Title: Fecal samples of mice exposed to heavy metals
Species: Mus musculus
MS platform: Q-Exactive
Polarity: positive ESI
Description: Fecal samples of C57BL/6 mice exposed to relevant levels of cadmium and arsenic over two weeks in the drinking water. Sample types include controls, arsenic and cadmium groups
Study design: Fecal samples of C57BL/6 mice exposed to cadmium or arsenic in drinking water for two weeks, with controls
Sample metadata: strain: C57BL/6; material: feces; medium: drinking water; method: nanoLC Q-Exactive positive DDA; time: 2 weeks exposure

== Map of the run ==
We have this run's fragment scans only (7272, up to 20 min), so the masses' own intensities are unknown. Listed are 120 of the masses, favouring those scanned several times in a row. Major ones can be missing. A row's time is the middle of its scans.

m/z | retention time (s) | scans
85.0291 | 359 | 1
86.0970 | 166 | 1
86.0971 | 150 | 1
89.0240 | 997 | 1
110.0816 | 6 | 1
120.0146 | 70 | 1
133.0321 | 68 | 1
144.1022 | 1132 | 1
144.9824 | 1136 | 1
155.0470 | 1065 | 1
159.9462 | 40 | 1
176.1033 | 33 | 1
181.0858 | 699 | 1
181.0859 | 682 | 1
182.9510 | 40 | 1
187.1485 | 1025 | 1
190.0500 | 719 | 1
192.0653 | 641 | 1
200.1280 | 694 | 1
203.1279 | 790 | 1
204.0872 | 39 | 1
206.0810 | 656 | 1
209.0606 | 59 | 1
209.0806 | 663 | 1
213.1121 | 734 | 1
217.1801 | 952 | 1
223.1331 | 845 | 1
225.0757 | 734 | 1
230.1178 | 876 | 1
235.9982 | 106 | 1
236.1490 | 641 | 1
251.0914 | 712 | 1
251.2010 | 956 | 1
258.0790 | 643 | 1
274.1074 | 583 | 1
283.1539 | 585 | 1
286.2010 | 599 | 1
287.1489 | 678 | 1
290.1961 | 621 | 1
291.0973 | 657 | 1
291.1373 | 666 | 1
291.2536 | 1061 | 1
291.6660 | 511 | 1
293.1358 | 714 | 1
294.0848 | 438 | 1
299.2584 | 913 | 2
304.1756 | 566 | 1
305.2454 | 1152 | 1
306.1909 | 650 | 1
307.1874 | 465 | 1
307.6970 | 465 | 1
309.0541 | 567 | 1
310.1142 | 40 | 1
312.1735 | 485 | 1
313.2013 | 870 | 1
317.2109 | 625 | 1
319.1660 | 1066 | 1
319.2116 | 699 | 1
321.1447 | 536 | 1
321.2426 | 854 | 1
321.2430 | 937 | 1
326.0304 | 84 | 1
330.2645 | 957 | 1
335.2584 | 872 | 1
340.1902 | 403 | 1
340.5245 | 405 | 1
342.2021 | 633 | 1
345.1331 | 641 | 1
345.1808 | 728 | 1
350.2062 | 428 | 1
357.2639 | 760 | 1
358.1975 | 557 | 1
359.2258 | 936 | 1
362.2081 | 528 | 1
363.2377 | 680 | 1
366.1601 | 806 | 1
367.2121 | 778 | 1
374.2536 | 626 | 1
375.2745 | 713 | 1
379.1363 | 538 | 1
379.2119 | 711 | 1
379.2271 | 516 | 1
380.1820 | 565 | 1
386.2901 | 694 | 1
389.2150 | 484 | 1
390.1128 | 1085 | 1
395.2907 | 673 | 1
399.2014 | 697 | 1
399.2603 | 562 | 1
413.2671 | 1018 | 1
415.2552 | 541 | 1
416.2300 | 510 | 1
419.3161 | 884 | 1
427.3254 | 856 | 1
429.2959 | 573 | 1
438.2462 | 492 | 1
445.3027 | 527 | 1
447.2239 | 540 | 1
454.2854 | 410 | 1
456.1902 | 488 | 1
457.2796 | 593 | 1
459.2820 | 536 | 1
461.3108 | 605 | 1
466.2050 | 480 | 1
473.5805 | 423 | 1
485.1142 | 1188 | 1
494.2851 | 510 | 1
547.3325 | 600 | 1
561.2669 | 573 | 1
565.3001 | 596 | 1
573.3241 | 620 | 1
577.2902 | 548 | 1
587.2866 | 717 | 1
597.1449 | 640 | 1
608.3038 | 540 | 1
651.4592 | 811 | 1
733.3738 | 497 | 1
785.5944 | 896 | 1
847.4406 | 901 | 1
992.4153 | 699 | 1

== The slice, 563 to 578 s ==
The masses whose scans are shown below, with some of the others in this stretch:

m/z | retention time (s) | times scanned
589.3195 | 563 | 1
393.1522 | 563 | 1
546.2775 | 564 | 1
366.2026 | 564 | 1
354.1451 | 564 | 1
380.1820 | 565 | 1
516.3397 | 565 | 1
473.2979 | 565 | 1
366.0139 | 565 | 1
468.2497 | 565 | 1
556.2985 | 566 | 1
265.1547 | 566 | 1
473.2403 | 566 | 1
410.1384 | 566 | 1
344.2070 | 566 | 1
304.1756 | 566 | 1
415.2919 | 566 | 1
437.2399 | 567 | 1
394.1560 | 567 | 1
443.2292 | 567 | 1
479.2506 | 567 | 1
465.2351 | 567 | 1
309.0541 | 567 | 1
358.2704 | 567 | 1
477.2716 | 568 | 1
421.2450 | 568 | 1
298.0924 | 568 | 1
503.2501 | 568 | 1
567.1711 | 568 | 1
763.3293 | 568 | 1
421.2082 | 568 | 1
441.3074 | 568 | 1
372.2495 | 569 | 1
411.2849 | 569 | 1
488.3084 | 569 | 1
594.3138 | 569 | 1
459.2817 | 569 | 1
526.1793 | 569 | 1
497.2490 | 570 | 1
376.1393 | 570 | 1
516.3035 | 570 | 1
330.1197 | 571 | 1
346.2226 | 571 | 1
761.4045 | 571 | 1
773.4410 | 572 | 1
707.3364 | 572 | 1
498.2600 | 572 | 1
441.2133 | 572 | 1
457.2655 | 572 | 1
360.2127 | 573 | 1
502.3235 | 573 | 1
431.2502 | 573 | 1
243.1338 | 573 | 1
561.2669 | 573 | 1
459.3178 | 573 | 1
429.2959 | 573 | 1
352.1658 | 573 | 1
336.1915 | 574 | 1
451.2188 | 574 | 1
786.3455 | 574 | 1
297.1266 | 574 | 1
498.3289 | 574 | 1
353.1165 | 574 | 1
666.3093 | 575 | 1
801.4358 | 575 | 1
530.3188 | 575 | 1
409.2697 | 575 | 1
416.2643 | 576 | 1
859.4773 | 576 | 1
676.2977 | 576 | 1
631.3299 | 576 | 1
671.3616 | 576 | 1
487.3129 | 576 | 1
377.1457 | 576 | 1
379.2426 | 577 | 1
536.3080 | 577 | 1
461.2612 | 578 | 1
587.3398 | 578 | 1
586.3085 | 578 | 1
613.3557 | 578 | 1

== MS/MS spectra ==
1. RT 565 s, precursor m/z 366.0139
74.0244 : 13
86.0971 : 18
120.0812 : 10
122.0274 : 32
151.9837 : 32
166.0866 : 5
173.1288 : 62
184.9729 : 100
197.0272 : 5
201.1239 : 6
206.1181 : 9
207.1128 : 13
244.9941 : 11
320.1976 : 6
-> Fragments with one fitting formula: 120.0812 C8H10N+, 86.0971 C5H12N+, 74.0244 C2H4NO2+. Possible markers: 86.0971 (leucine or isoleucine immonium).

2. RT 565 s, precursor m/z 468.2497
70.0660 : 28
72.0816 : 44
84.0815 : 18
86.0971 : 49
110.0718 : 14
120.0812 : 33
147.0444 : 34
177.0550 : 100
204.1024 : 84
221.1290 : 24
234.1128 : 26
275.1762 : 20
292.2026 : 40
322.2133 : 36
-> Tentatively COc1cc(C=CC(=O)N(CCCCN)CCCNC(=O)C=Cc2ccc(O)cc2)ccc1O or a related isomer (C26H33N3O5, [M+H]+). (p = 0.52). Class: Cinnamic acids and derivatives.
Annotated peaks: 70.0660 = C4H8N+; 72.0816 = C4H10N+; 84.0815 = C5H10N+; 86.0971 = C5H12N+; 110.0718 = C5H8N3+; 120.0812 = C8H10N+; 147.0444 = C9H7O2+; 177.0550 = C10H9O3+; 204.1024 = C12H14NO2+; 221.1290 = C12H17N2O2+; 234.1128 = C13H16NO3+; 275.1762 = C16H23N2O2+; 292.2026 = C16H26N3O2+; 322.2133 = C17H28N3O3+
Possible structures for C26H33N3O5 [M+H]+ (probability): COc1cc(C=CC(=O)N(CCCCN)CCCNC(=O)C=Cc2ccc(O)cc2)ccc1O, p=0.08; COc1cc(C=CC(=O)NCCCCNCCCNC(=O)C=Cc2ccc(O)cc2)ccc1O, p=0.07; COc1cc(C=CC(=O)NCCCN(CCCCN)C(=O)C=Cc2ccc(O)cc2)ccc1O, p=0.06; COc1cc(C=CC(=O)NCCCNCCCCNC(=O)C=Cc2ccc(O)cc2)ccc1O, p=0.06; none of these, p=0.73

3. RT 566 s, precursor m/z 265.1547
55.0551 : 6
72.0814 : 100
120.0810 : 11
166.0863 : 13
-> Likely Valylphenylalanine, CC(C)C(N)C(=O)NC(Cc1ccccc1)C(=O)O or a close isomer (C14H20N2O3, [M+H]+). (p = 0.77). Class: Carboxylic acids and derivatives.
Annotated peaks: 55.0551 = C4H7+; 72.0814 = C4H10N+; 120.0810 = C8H10N+; 166.0863 = C9H12NO2+

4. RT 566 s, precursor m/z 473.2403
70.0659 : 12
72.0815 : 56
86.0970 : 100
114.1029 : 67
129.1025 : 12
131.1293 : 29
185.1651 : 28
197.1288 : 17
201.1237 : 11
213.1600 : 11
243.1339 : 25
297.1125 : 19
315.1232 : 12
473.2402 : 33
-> Ion C24H33N4O6+, likely [M+H]+ of C24H32N4O6; structure open. A better scan would help confirm this. (p = 0.87).
Annotated peaks: 70.0659 = C4H8N+; 72.0815 = C4H10N+; 86.0970 = C5H12N+; 114.1029 = C5H12N3+; 129.1025 = C6H13N2O+; 131.1293 = C5H15N4+; 185.1651 = C10H21N2O+; 197.1288 = C10H17N2O2+; 201.1237 = C9H17N2O3+; 213.1600 = C11H21N2O2+; 243.1339 = C11H19N2O4+; 297.1125 = C18H17O4+; 315.1232 = C18H19O5+; 473.2402 = precursor

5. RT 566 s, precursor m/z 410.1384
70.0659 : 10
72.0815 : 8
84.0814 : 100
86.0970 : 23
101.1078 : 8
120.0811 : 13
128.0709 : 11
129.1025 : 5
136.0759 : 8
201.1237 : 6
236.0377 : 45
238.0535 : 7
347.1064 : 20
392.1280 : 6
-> Ion C18H24N3O6S+, likely [M+H]+ of C18H23N3O6S; structure open. (p = 0.85).
Annotated peaks: 70.0659 = C4H8N+; 72.0815 = C4H10N+; 84.0814 = C5H10N+; 86.0970 = C5H12N+; 101.1078 = C5H13N2+; 120.0811 = C8H10N+; 128.0709 = C6H10NO2+; 129.1025 = C6H13N2O+; 136.0759 = C8H10NO+; 201.1237 = C9H17N2O3+; 236.0377 = C11H10NO3S+; 238.0535 = C11H12NO3S+; 347.1064 = C17H19N2O4S+; 392.1280 = C18H22N3O5S+

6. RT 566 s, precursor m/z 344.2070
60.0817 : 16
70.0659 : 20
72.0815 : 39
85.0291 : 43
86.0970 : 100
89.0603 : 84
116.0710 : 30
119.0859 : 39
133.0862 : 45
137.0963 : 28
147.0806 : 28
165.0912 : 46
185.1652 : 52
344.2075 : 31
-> Fragments are those of a acylcarnitine. Mass fits CAR 10:2;O2, C17H29NO6, as [M+H]+.
Annotated peaks: 60.0817 = C3H10N+; 70.0659 = C4H8N+; 72.0815 = C4H10N+; 85.0291 = C4H5O2+; 86.0970 = C5H12N+; 89.0603 = C4H9O2+; 116.0710 = C5H10NO2+; 119.0859 = C9H11+; 133.0862 = C6H13O3+; 137.0963 = C9H13O+; 147.0806 = C10H11O+; 165.0912 = C10H13O2+; 344.2075 = precursor

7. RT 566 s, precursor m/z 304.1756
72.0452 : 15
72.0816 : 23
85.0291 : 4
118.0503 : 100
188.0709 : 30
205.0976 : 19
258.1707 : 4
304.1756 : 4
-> Best ion formula, uncertain: C14H26NO6+. (p = 0.62).
Annotated peaks: 72.0452 = C3H6NO+; 72.0816 = C4H10N+; 85.0291 = C4H5O2+; 118.0503 = C4H8NO3+; 188.0709 = C11H10NO2+; 258.1707 = C13H24NO4+; 304.1756 = precursor
Possible structures for C14H25NO6 [M+H]+ (probability): CC(C)(C)OC(=O)CN(CC(=O)O)CC(=O)OC(C)(C)C, p=0.23; none of these, p=0.77

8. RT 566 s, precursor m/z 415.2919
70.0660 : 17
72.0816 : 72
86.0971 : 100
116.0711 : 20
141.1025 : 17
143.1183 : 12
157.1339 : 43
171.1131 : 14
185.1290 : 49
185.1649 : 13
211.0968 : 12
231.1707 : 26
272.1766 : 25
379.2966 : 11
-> Ion C20H39N4O5+, likely [M+H]+ of C20H38N4O5; structure open. (p = 0.93). Class: Polypeptides.
Annotated peaks: 70.0660 = C4H8N+; 72.0816 = C4H10N+; 86.0971 = C5H12N+; 116.0711 = C5H10NO2+; 141.1025 = C7H13N2O+; 143.1183 = C7H15N2O+; 157.1339 = C8H17N2O+; 171.1131 = C8H15N2O2+; 185.1290 = C9H17N2O2+; 185.1649 = C10H21N2O+; 211.0968 = C11H15O4+; 231.1707 = C11H23N2O3+
Possible structures for C20H38N4O5 [M+H]+ (probability): CCC(C)C(NC(=O)C(NC(=O)C(NC(=O)C(C)N)C(C)CC)C(C)C)C(=O)O (in silico), p=0.07; CCC(C)C(NC(=O)C(C)N)C(=O)NC(C(=O)NC(CC(C)C)C(=O)O)C(C)C (in silico), p=0.03; none of these, p=0.90

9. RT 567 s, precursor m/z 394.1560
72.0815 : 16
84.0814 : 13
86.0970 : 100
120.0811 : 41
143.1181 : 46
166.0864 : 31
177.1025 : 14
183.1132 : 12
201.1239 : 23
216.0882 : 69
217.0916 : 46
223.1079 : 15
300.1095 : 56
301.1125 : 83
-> [M+H]+ of C16H20N6O6; best candidate, uncertain: COC(=O)NC(C(=O)OC)C(O)Cc1c(C)nc2n(C)c3nc[nH]c3c(=O)n12. The selected precursor is its M+1 isotope peak. (p = 0.50)

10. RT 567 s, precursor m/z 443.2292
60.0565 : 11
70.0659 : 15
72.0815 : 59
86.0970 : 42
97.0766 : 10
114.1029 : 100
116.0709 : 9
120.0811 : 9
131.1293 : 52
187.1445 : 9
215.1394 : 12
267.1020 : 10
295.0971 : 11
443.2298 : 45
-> Ion C23H31N4O5+, likely [M+H]+ of C23H30N4O5; structure open. (p = 0.96).
Annotated peaks: 70.0659 = C4H8N+; 72.0815 = C4H10N+; 86.0970 = C5H12N+; 97.0766 = C5H9N2+; 114.1029 = C5H12N3+; 116.0709 = C5H10NO2+; 120.0811 = C8H10N+; 131.1293 = C5H15N4+; 187.1445 = C9H19N2O2+; 215.1394 = C10H19N2O3+; 267.1020 = C17H15O3+; 295.0971 = C18H15O4+; 443.2298 = precursor

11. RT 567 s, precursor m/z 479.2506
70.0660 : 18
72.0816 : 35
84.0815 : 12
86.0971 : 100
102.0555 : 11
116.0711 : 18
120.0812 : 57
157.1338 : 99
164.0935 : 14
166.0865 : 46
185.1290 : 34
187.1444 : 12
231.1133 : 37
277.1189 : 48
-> Ion C23H35N4O7+, likely [M+H]+ of C23H34N4O7; structure open. (p = 0.98).
Annotated peaks: 70.0660 = C4H8N+; 72.0816 = C4H10N+; 84.0815 = C5H10N+; 86.0971 = C5H12N+; 102.0555 = C4H8NO2+; 116.0711 = C5H10NO2+; 120.0812 = C8H10N+; 157.1338 = C8H17N2O+; 166.0865 = C9H12NO2+; 185.1290 = C9H17N2O2+; 187.1444 = C9H19N2O2+; 231.1133 = C13H15N2O2+; 277.1189 = C14H17N2O4+

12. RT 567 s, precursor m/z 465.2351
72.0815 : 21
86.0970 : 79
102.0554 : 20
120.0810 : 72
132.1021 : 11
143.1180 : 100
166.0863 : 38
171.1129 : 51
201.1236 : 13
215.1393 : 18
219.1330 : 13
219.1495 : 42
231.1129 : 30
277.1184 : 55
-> Ion C22H33N4O7+, likely [M+H]+ of C22H32N4O7; structure open. (p = 0.98). Class: Polypeptides.
Annotated peaks: 72.0815 = C4H10N+; 86.0970 = C5H12N+; 102.0554 = C4H8NO2+; 120.0810 = C8H10N+; 132.1021 = C6H14NO2+; 143.1180 = C7H15N2O+; 166.0863 = C9H12NO2+; 171.1129 = C8H15N2O2+; 201.1236 = C9H17N2O3+; 215.1393 = C10H19N2O3+; 219.1495 = C13H19N2O+; 231.1129 = C13H15N2O2+; 277.1184 = C14H17N2O4+
Possible structures for C22H32N4O7 [M+H]+ (probability): CCC(C)C(NC(=O)CN)C(=O)NC(CCC(=O)O)C(=O)NC(Cc1ccccc1)C(=O)O (in silico), p=0.06; CC(C)CC(NC(=O)CN)C(=O)NC(CCC(=O)O)C(=O)NC(Cc1ccccc1)C(=O)O (in silico), p=0.04; none of these, p=0.90

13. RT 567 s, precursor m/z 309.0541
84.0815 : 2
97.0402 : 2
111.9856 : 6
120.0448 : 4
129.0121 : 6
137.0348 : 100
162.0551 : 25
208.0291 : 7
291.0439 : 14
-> Mass differences fit H2O to 291.0439. Ranked ion formulas (unconfirmed): C13H13N2O5S+ 0.85. The first would be C13H12N2O5S as [M+H]+. If C13H13N2O5S+: peaks explained: 291.0439 C13H11N2O4S+, 162.0551 C9H8NO2+, 137.0348 C6H5N2O2+, 129.0121 C4H5N2OS+, 120.0448 C7H6NO+, 111.9856 C4H2NOS+.

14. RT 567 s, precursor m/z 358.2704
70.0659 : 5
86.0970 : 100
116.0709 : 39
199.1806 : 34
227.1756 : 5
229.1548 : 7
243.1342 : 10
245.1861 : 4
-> Ion C18H36N3O4+, likely [M+H]+ of C18H35N3O4; structure open. (p = 0.95).
Annotated peaks: 70.0659 = C4H8N+; 86.0970 = C5H12N+; 116.0709 = C5H10NO2+; 199.1806 = C11H23N2O+; 227.1756 = C12H23N2O2+; 229.1548 = C11H21N2O3+; 243.1342 = C11H19N2O4+; 245.1861 = C12H25N2O3+
Possible structures for C18H35N3O4 [M+H]+ (probability): Leu-leu-leu, CC(C)CC(N)C(=O)NC(CC(C)C)C(=O)NC(CC(C)C)C(=O)O, p=0.15; Ile-Ile-Ile, CCC(C)C(N)C(=O)NC(C(=O)NC(C(=O)O)C(C)CC)C(C)CC, p=0.04; none of these, p=0.81

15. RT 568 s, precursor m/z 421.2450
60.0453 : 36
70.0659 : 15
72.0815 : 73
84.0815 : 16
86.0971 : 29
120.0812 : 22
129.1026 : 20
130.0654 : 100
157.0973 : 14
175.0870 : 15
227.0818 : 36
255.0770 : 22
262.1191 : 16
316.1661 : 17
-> Fragments with one fitting formula: 130.0654 C9H8N+, 120.0812 C8H10N+, 86.0971 C5H12N+, 84.0815 C5H10N+, 72.0815 C4H10N+, 70.0659 C4H8N+, 60.0453 C2H6NO+. Possible markers: 130.0654 (indole methylene), 120.0812 (phenylalanine immonium), 86.0971 (leucine or isoleucine immonium). Ranked ion formulas (unconfirmed): C21H33N4O5+ 0.18.

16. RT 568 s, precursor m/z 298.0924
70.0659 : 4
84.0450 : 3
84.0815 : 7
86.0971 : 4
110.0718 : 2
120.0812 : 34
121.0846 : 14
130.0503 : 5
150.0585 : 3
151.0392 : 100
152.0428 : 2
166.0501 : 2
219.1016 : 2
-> Ion C13H16NO7+, likely [M+H]+ of C13H15NO7; structure open. (p = 0.96). Class: Carboxylic acids and derivatives.
Annotated peaks: 84.0815 = C5H10N+; 120.0812 = C8H10N+; 130.0503 = C5H8NO3+; 151.0392 = C8H7O3+

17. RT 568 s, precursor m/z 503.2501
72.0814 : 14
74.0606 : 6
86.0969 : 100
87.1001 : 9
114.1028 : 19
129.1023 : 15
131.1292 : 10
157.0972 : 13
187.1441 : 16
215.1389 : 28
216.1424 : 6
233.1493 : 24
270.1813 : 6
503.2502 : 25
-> Ranked ion formulas (unconfirmed): C25H35N4O7+ 0.58. The first would be C25H34N4O7 as [M+H]+. If C25H35N4O7+: fragments: 270.1813 C13H24N3O3+, 233.1493 C10H21N2O4+, 215.1389 C10H19N2O3+, 187.1441 C9H19N2O2+, 157.0972 C7H13N2O2+, 131.1292 C5H15N4+, 129.1023 C6H13N2O+, 114.1028 C5H12N3+, 86.0969 C5H12N+, 74.0606 C3H8NO+, 72.0814 C4H10N+.

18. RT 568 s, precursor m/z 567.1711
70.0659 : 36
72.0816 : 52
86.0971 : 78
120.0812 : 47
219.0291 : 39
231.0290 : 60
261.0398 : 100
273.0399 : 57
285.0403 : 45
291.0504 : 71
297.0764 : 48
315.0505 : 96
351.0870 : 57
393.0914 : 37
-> Fragments with one fitting formula: 120.0812 C8H10N+, 86.0971 C5H12N+, 72.0816 C4H10N+, 70.0659 C4H8N+. Possible markers: 120.0812 (phenylalanine immonium), 86.0971 (leucine or isoleucine immonium), 70.0659 (proline immonium).

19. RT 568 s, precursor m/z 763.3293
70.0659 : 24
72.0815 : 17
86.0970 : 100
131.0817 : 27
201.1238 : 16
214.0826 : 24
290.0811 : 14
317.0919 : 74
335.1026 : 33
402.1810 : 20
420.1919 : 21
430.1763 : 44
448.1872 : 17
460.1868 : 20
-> Fragments with one fitting formula: 131.0817 C5H11N2O2+, 86.0970 C5H12N+, 72.0815 C4H10N+, 70.0659 C4H8N+. Possible markers: 86.0970 (leucine or isoleucine immonium), 70.0659 (proline immonium).

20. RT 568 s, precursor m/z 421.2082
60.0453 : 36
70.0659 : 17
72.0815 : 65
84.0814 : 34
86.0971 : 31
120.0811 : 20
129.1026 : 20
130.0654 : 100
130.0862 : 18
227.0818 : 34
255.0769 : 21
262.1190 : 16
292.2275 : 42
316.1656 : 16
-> Best ion formula, uncertain: C20H29N4O6+. This ion alone may not settle the call. (p = 0.73).
Annotated peaks: 60.0453 = C2H6NO+; 70.0659 = C4H8N+; 72.0815 = C4H10N+; 84.0814 = C5H10N+; 86.0971 = C5H12N+; 120.0811 = C8H10N+; 129.1026 = C6H13N2O+; 130.0654 = C9H8N+; 130.0862 = C6H12NO2+; 227.0818 = C13H11N2O2+; 262.1190 = C13H16N3O3+; 316.1656 = C17H22N3O3+

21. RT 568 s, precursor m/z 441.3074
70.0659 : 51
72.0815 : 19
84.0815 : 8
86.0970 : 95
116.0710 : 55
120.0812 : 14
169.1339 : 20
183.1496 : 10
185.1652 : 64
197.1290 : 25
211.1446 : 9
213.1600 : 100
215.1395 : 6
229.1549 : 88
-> Ion C22H41N4O5+, likely [M+H]+ of C22H40N4O5; structure open. (p = 0.97). Class: Polypeptides.
Annotated peaks: 70.0659 = C4H8N+; 72.0815 = C4H10N+; 84.0815 = C5H10N+; 86.0970 = C5H12N+; 116.0710 = C5H10NO2+; 120.0812 = C8H10N+; 169.1339 = C9H17N2O+; 183.1496 = C10H19N2O+; 185.1652 = C10H21N2O+; 197.1290 = C10H17N2O2+; 211.1446 = C11H19N2O2+; 213.1600 = C11H21N2O2+; 215.1395 = C10H19N2O3+; 229.1549 = C11H21N2O3+

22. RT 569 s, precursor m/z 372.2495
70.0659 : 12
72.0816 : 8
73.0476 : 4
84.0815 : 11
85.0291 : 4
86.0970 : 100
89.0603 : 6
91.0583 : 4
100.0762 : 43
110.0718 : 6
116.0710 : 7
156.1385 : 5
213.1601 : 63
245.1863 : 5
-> Ion C18H34N3O5+, likely [M+H]+ of C18H33N3O5; structure open. (p = 0.99). Class: Carboxylic acids and derivatives.
Annotated peaks: 70.0659 = C4H8N+; 72.0816 = C4H10N+; 84.0815 = C5H10N+; 86.0970 = C5H12N+; 100.0762 = C5H10NO+; 110.0718 = C5H8N3+; 116.0710 = C5H10NO2+; 156.1385 = C9H18NO+; 213.1601 = C11H21N2O2+; 245.1863 = C12H25N2O3+

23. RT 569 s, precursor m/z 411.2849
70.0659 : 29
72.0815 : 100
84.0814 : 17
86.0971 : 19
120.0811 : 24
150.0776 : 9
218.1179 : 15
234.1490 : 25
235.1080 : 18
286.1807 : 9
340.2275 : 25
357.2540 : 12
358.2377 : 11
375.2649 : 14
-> Best ion formula, uncertain: C22H39N2O5+. A better scan would help confirm this. (p = 0.90).
Annotated peaks: 70.0659 = C4H8N+; 72.0815 = C4H10N+; 84.0814 = C5H10N+; 86.0971 = C5H12N+; 120.0811 = C8H10N+; 150.0776 = C5H12NO4+; 218.1179 = C13H16NO2+; 234.1490 = C14H20NO2+; 340.2275 = C22H30NO2+; 357.2540 = C22H33N2O2+; 358.2377 = C22H32NO3+; 375.2649 = C22H35N2O3+

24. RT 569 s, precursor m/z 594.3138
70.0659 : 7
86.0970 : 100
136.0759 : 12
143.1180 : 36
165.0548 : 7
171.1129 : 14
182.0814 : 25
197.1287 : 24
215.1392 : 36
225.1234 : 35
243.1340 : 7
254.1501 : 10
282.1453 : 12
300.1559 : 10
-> Best ion formula, uncertain: C28H44N5O9+. (p = 0.80).
Annotated peaks: 70.0659 = C4H8N+; 86.0970 = C5H12N+; 136.0759 = C8H10NO+; 143.1180 = C7H15N2O+; 165.0548 = C9H9O3+; 171.1129 = C8H15N2O2+; 182.0814 = C9H12NO3+; 197.1287 = C10H17N2O2+; 215.1392 = C10H19N2O3+; 225.1234 = C11H17N2O3+; 243.1340 = C11H19N2O4+; 254.1501 = C12H20N3O3+; 282.1453 = C13H20N3O4+; 300.1559 = C13H22N3O5+

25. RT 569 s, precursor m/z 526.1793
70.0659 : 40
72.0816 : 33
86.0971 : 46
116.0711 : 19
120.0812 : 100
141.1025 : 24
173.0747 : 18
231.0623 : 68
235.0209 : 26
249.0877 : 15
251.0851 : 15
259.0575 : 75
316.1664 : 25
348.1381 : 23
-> Fragments with one fitting formula: 120.0812 C8H10N+, 116.0711 C5H10NO2+, 86.0971 C5H12N+, 72.0816 C4H10N+, 70.0659 C4H8N+. Possible markers: 120.0812 (phenylalanine immonium), 86.0971 (leucine or isoleucine immonium), 70.0659 (proline immonium).

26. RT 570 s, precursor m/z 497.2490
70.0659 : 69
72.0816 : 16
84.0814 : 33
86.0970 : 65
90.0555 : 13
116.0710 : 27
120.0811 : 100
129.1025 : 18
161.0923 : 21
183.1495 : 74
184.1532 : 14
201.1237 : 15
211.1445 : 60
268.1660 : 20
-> Fragments with one fitting formula: 161.0923 C6H13N2O3+, 120.0811 C8H10N+, 116.0710 C5H10NO2+, 90.0555 C3H8NO2+, 86.0970 C5H12N+, 84.0814 C5H10N+, 72.0816 C4H10N+, 70.0659 C4H8N+. Possible markers: 120.0811 (phenylalanine immonium), 86.0970 (leucine or isoleucine immonium), 84.0814 (lysine or pipecolate immonium).

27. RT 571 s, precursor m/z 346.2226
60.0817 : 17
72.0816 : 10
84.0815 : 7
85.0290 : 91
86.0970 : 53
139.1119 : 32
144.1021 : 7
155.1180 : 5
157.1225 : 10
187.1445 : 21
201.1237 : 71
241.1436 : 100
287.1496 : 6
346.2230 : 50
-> Lipid: CAR 10:1;O2 (C17H31NO6, [M+H]+). Only the carbons, unsaturation and extra oxygens of the chain are known.
Annotated peaks: 60.0817 = C3H10N+; 72.0816 = C4H10N+; 84.0815 = C5H10N+; 85.0290 = C4H5O2+; 86.0970 = C5H12N+; 139.1119 = C9H15O+; 144.1021 = C7H14NO2+; 157.1225 = C9H17O2+; 241.1436 = C13H21O4+; 287.1496 = C14H23O6+; 346.2230 = precursor

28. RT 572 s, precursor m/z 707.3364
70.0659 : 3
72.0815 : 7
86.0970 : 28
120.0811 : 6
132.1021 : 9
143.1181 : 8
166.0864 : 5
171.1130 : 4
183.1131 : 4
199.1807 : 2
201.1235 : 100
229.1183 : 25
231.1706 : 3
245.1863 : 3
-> Ion formula C31H47N8O11+; adduct and structure open. This ion alone may not settle the call. (p = 0.93).
Annotated peaks: 72.0815 = C4H10N+; 86.0970 = C5H12N+; 120.0811 = C8H10N+; 132.1021 = C6H14NO2+; 143.1181 = C7H15N2O+; 166.0864 = C9H12NO2+; 183.1131 = C9H15N2O2+; 201.1235 = C9H17N2O3+; 229.1183 = C10H17N2O4+

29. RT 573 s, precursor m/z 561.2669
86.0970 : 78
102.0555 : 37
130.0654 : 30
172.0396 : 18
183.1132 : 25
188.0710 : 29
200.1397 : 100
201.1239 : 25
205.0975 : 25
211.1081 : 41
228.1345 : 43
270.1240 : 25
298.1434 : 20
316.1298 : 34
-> Ion C26H37N6O8+, likely [M+H]+ of C26H36N6O8; structure open. (p = 0.99). Class: Polypeptides.
Annotated peaks: 86.0970 = C5H12N+; 102.0555 = C4H8NO2+; 130.0654 = C9H8N+; 172.0396 = C10H6NO2+; 183.1132 = C9H15N2O2+; 188.0710 = C11H10NO2+; 200.1397 = C9H18N3O2+; 201.1239 = C9H17N2O3+; 205.0975 = C11H13N2O2+; 211.1081 = C10H15N2O3+; 228.1345 = C10H18N3O3+; 270.1240 = C15H16N3O2+; 316.1298 = C16H18N3O4+

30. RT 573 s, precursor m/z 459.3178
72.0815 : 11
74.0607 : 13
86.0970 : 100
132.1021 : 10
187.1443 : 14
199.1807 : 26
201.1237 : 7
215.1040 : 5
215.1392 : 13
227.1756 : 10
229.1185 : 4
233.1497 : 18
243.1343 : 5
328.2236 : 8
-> Ion C22H43N4O6+, likely [M+H]+ of C22H42N4O6; structure open. (p = 0.97). Class: Polypeptides.
Annotated peaks: 72.0815 = C4H10N+; 74.0607 = C3H8NO+; 86.0970 = C5H12N+; 132.1021 = C6H14NO2+; 187.1443 = C9H19N2O2+; 199.1807 = C11H23N2O+; 201.1237 = C9H17N2O3+; 215.1040 = C9H15N2O4+; 215.1392 = C10H19N2O3+; 227.1756 = C12H23N2O2+; 233.1497 = C10H21N2O4+; 243.1343 = C11H19N2O4+; 328.2236 = C16H30N3O4+

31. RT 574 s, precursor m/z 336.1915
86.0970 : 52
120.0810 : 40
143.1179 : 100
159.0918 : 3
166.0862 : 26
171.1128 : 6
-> Ion C17H26N3O4+, likely [M+H]+ of C17H25N3O4; structure open. (p = 0.99).
Annotated peaks: 86.0970 = C5H12N+; 120.0810 = C8H10N+; 143.1179 = C7H15N2O+; 166.0862 = C9H12NO2+; 171.1128 = C8H15N2O2+
Possible structures for C17H25N3O4 [M+H]+ (probability): Gly-Leu-Phe, CC(C)CC(NC(=O)CN)C(=O)NC(Cc1ccccc1)C(=O)O, p=0.18; Leu-Gly-Phe, CC(C)CC(N)C(=O)NCC(=O)NC(Cc1ccccc1)C(=O)O, p=0.05; Val-Ala-Phe, CC(NC(=O)C(N)C(C)C)C(=O)NC(Cc1ccccc1)C(=O)O, p=0.04; none of these, p=0.73

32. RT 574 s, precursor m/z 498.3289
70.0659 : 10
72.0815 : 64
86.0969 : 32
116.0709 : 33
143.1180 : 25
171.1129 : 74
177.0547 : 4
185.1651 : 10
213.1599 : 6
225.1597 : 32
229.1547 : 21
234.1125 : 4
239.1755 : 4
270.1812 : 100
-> Ion C24H44N5O6+, likely [M+H]+ of C24H43N5O6; structure open. (p = 0.99).
Annotated peaks: 70.0659 = C4H8N+; 72.0815 = C4H10N+; 86.0969 = C5H12N+; 116.0709 = C5H10NO2+; 143.1180 = C7H15N2O+; 171.1129 = C8H15N2O2+; 177.0547 = C10H9O3+; 185.1651 = C10H21N2O+; 213.1599 = C11H21N2O2+; 229.1547 = C11H21N2O3+; 234.1125 = C13H16NO3+; 270.1812 = C13H24N3O3+

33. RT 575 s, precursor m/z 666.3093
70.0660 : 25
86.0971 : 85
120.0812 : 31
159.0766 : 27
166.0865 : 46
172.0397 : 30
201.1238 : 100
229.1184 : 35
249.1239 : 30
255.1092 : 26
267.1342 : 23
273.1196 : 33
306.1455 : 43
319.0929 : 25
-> Ion C29H44N7O11+, likely [M+H]+ of C29H43N7O11; structure open. (p = 0.97).
Annotated peaks: 70.0660 = C4H8N+; 86.0971 = C5H12N+; 120.0812 = C8H10N+; 159.0766 = C6H11N2O3+; 166.0865 = C9H12NO2+; 172.0397 = C10H6NO2+; 201.1238 = C9H17N2O3+; 229.1184 = C10H17N2O4+; 249.1239 = C13H17N2O3+; 267.1342 = C13H19N2O4+; 306.1455 = C15H20N3O4+; 319.0929 = C15H15N2O6+

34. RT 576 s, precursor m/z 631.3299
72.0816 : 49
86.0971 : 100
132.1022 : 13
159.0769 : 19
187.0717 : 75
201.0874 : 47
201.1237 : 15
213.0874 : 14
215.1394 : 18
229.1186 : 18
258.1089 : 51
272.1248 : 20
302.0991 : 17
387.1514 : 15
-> Ion C27H47N6O11+, likely [M+H]+ of C27H46N6O11; structure open. (p = 0.97).
Annotated peaks: 72.0816 = C4H10N+; 86.0971 = C5H12N+; 132.1022 = C6H14NO2+; 159.0769 = C6H11N2O3+; 187.0717 = C7H11N2O4+; 201.0874 = C8H13N2O4+; 201.1237 = C9H17N2O3+; 213.0874 = C9H13N2O4+; 215.1394 = C10H19N2O3+; 229.1186 = C10H17N2O4+; 258.1089 = C10H16N3O5+; 272.1248 = C11H18N3O5+; 387.1514 = C15H23N4O8+

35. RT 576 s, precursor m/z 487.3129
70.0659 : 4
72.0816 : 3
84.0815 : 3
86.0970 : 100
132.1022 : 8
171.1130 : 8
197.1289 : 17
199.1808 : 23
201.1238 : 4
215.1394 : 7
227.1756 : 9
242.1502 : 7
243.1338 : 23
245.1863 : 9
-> Ion formula C23H43N4O7+; adduct and structure open. (p = 0.97).
Annotated peaks: 86.0970 = C5H12N+; 132.1022 = C6H14NO2+; 171.1130 = C8H15N2O2+; 197.1289 = C10H17N2O2+; 199.1808 = C11H23N2O+; 201.1238 = C9H17N2O3+; 215.1394 = C10H19N2O3+; 227.1756 = C12H23N2O2+; 242.1502 = C11H20N3O3+; 243.1338 = C11H19N2O4+; 245.1863 = C12H25N2O3+

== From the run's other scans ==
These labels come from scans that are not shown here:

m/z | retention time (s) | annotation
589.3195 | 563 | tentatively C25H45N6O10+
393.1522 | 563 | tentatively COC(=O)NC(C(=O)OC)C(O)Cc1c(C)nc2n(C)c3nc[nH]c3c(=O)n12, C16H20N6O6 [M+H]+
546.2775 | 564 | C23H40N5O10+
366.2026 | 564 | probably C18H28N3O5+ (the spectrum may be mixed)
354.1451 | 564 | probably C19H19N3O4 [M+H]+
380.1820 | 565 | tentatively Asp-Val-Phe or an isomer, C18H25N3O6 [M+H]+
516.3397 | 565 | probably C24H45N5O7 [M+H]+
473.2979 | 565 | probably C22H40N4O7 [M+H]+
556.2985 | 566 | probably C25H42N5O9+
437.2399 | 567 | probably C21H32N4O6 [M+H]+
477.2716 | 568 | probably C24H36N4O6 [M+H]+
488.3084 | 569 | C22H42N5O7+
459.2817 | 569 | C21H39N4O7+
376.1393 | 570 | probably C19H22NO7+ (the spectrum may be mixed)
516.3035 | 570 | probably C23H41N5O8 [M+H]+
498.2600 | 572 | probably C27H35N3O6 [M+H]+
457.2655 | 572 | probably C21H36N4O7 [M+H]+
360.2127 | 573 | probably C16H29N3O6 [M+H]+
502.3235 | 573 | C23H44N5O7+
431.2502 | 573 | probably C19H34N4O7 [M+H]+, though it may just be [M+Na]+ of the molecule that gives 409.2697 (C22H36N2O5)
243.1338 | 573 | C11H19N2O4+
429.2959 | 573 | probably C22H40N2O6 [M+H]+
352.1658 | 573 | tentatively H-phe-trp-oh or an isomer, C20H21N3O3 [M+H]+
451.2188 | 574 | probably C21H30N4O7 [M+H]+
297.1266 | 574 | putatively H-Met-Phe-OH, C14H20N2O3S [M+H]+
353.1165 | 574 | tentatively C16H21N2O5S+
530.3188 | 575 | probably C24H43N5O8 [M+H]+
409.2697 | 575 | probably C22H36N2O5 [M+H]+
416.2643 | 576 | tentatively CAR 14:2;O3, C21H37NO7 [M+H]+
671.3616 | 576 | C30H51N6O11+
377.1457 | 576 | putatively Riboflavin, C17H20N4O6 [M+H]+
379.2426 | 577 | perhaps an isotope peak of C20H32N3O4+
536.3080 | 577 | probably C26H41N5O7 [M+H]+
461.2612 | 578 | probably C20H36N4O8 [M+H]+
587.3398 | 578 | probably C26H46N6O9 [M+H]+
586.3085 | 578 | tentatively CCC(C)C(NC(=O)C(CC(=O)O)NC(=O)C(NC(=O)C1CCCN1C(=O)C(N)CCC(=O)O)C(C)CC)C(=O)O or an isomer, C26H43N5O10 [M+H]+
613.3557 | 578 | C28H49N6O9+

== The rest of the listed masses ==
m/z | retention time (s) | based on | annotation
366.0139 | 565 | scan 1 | unknown
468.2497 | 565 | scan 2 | tentatively COc1cc(C=CC(=O)N(CCCCN)CCCNC(=O)C=Cc2ccc(O)cc2)ccc1O or an isomer, C26H33N3O5 [M+H]+
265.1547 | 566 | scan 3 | likely Valylphenylalanine or an isomer, C14H20N2O3 [M+H]+
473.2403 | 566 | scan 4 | probably C24H32N4O6 [M+H]+
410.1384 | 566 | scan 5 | probably C18H23N3O6S [M+H]+
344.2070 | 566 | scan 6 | CAR 10:2;O2, C17H29NO6 [M+H]+
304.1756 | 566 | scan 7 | tentatively C14H26NO6+
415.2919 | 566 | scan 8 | probably C20H38N4O5 [M+H]+
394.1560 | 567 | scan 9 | perhaps an isotope peak of C16H21N6O6+
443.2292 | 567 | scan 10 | probably C23H30N4O5 [M+H]+
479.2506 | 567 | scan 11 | probably C23H34N4O7 [M+H]+
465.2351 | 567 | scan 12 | probably C22H32N4O7 [M+H]+
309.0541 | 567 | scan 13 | unknown
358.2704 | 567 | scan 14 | probably C18H35N3O4 [M+H]+
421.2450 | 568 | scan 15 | unknown
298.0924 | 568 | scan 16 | probably C13H15NO7 [M+H]+
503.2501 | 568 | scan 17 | unknown
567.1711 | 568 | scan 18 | unknown
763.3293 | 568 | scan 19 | unknown
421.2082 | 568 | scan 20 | tentatively C20H29N4O6+
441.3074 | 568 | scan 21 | probably C22H40N4O5 [M+H]+
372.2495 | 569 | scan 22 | probably C18H33N3O5 [M+H]+
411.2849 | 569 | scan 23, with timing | probably [M+H-H2O]+ of the molecule that gives 429.2959 (C22H40N2O6)
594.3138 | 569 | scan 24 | tentatively C28H44N5O9+
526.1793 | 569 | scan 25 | unknown
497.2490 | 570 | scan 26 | unknown
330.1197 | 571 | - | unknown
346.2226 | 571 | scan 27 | CAR 10:1;O2, C17H31NO6 [M+H]+
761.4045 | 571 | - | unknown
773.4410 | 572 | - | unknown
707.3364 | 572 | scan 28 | probably C31H47N8O11+
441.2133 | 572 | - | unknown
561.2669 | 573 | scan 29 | probably C26H36N6O8 [M+H]+
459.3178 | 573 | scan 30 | probably C22H42N4O6 [M+H]+
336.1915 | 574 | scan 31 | probably C17H25N3O4 [M+H]+
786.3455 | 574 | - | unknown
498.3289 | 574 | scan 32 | probably C24H43N5O6 [M+H]+
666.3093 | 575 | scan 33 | probably C29H43N7O11 [M+H]+
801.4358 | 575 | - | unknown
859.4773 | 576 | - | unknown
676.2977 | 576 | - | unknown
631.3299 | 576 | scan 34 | probably C27H46N6O11 [M+H]+
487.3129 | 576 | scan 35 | C23H43N4O7+

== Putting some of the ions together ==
- At 573 s, 2 masses probably come from one molecule, C22H40N2O6: 429.2959 [M+H]+ and 411.2849 [M+H-H2O]+.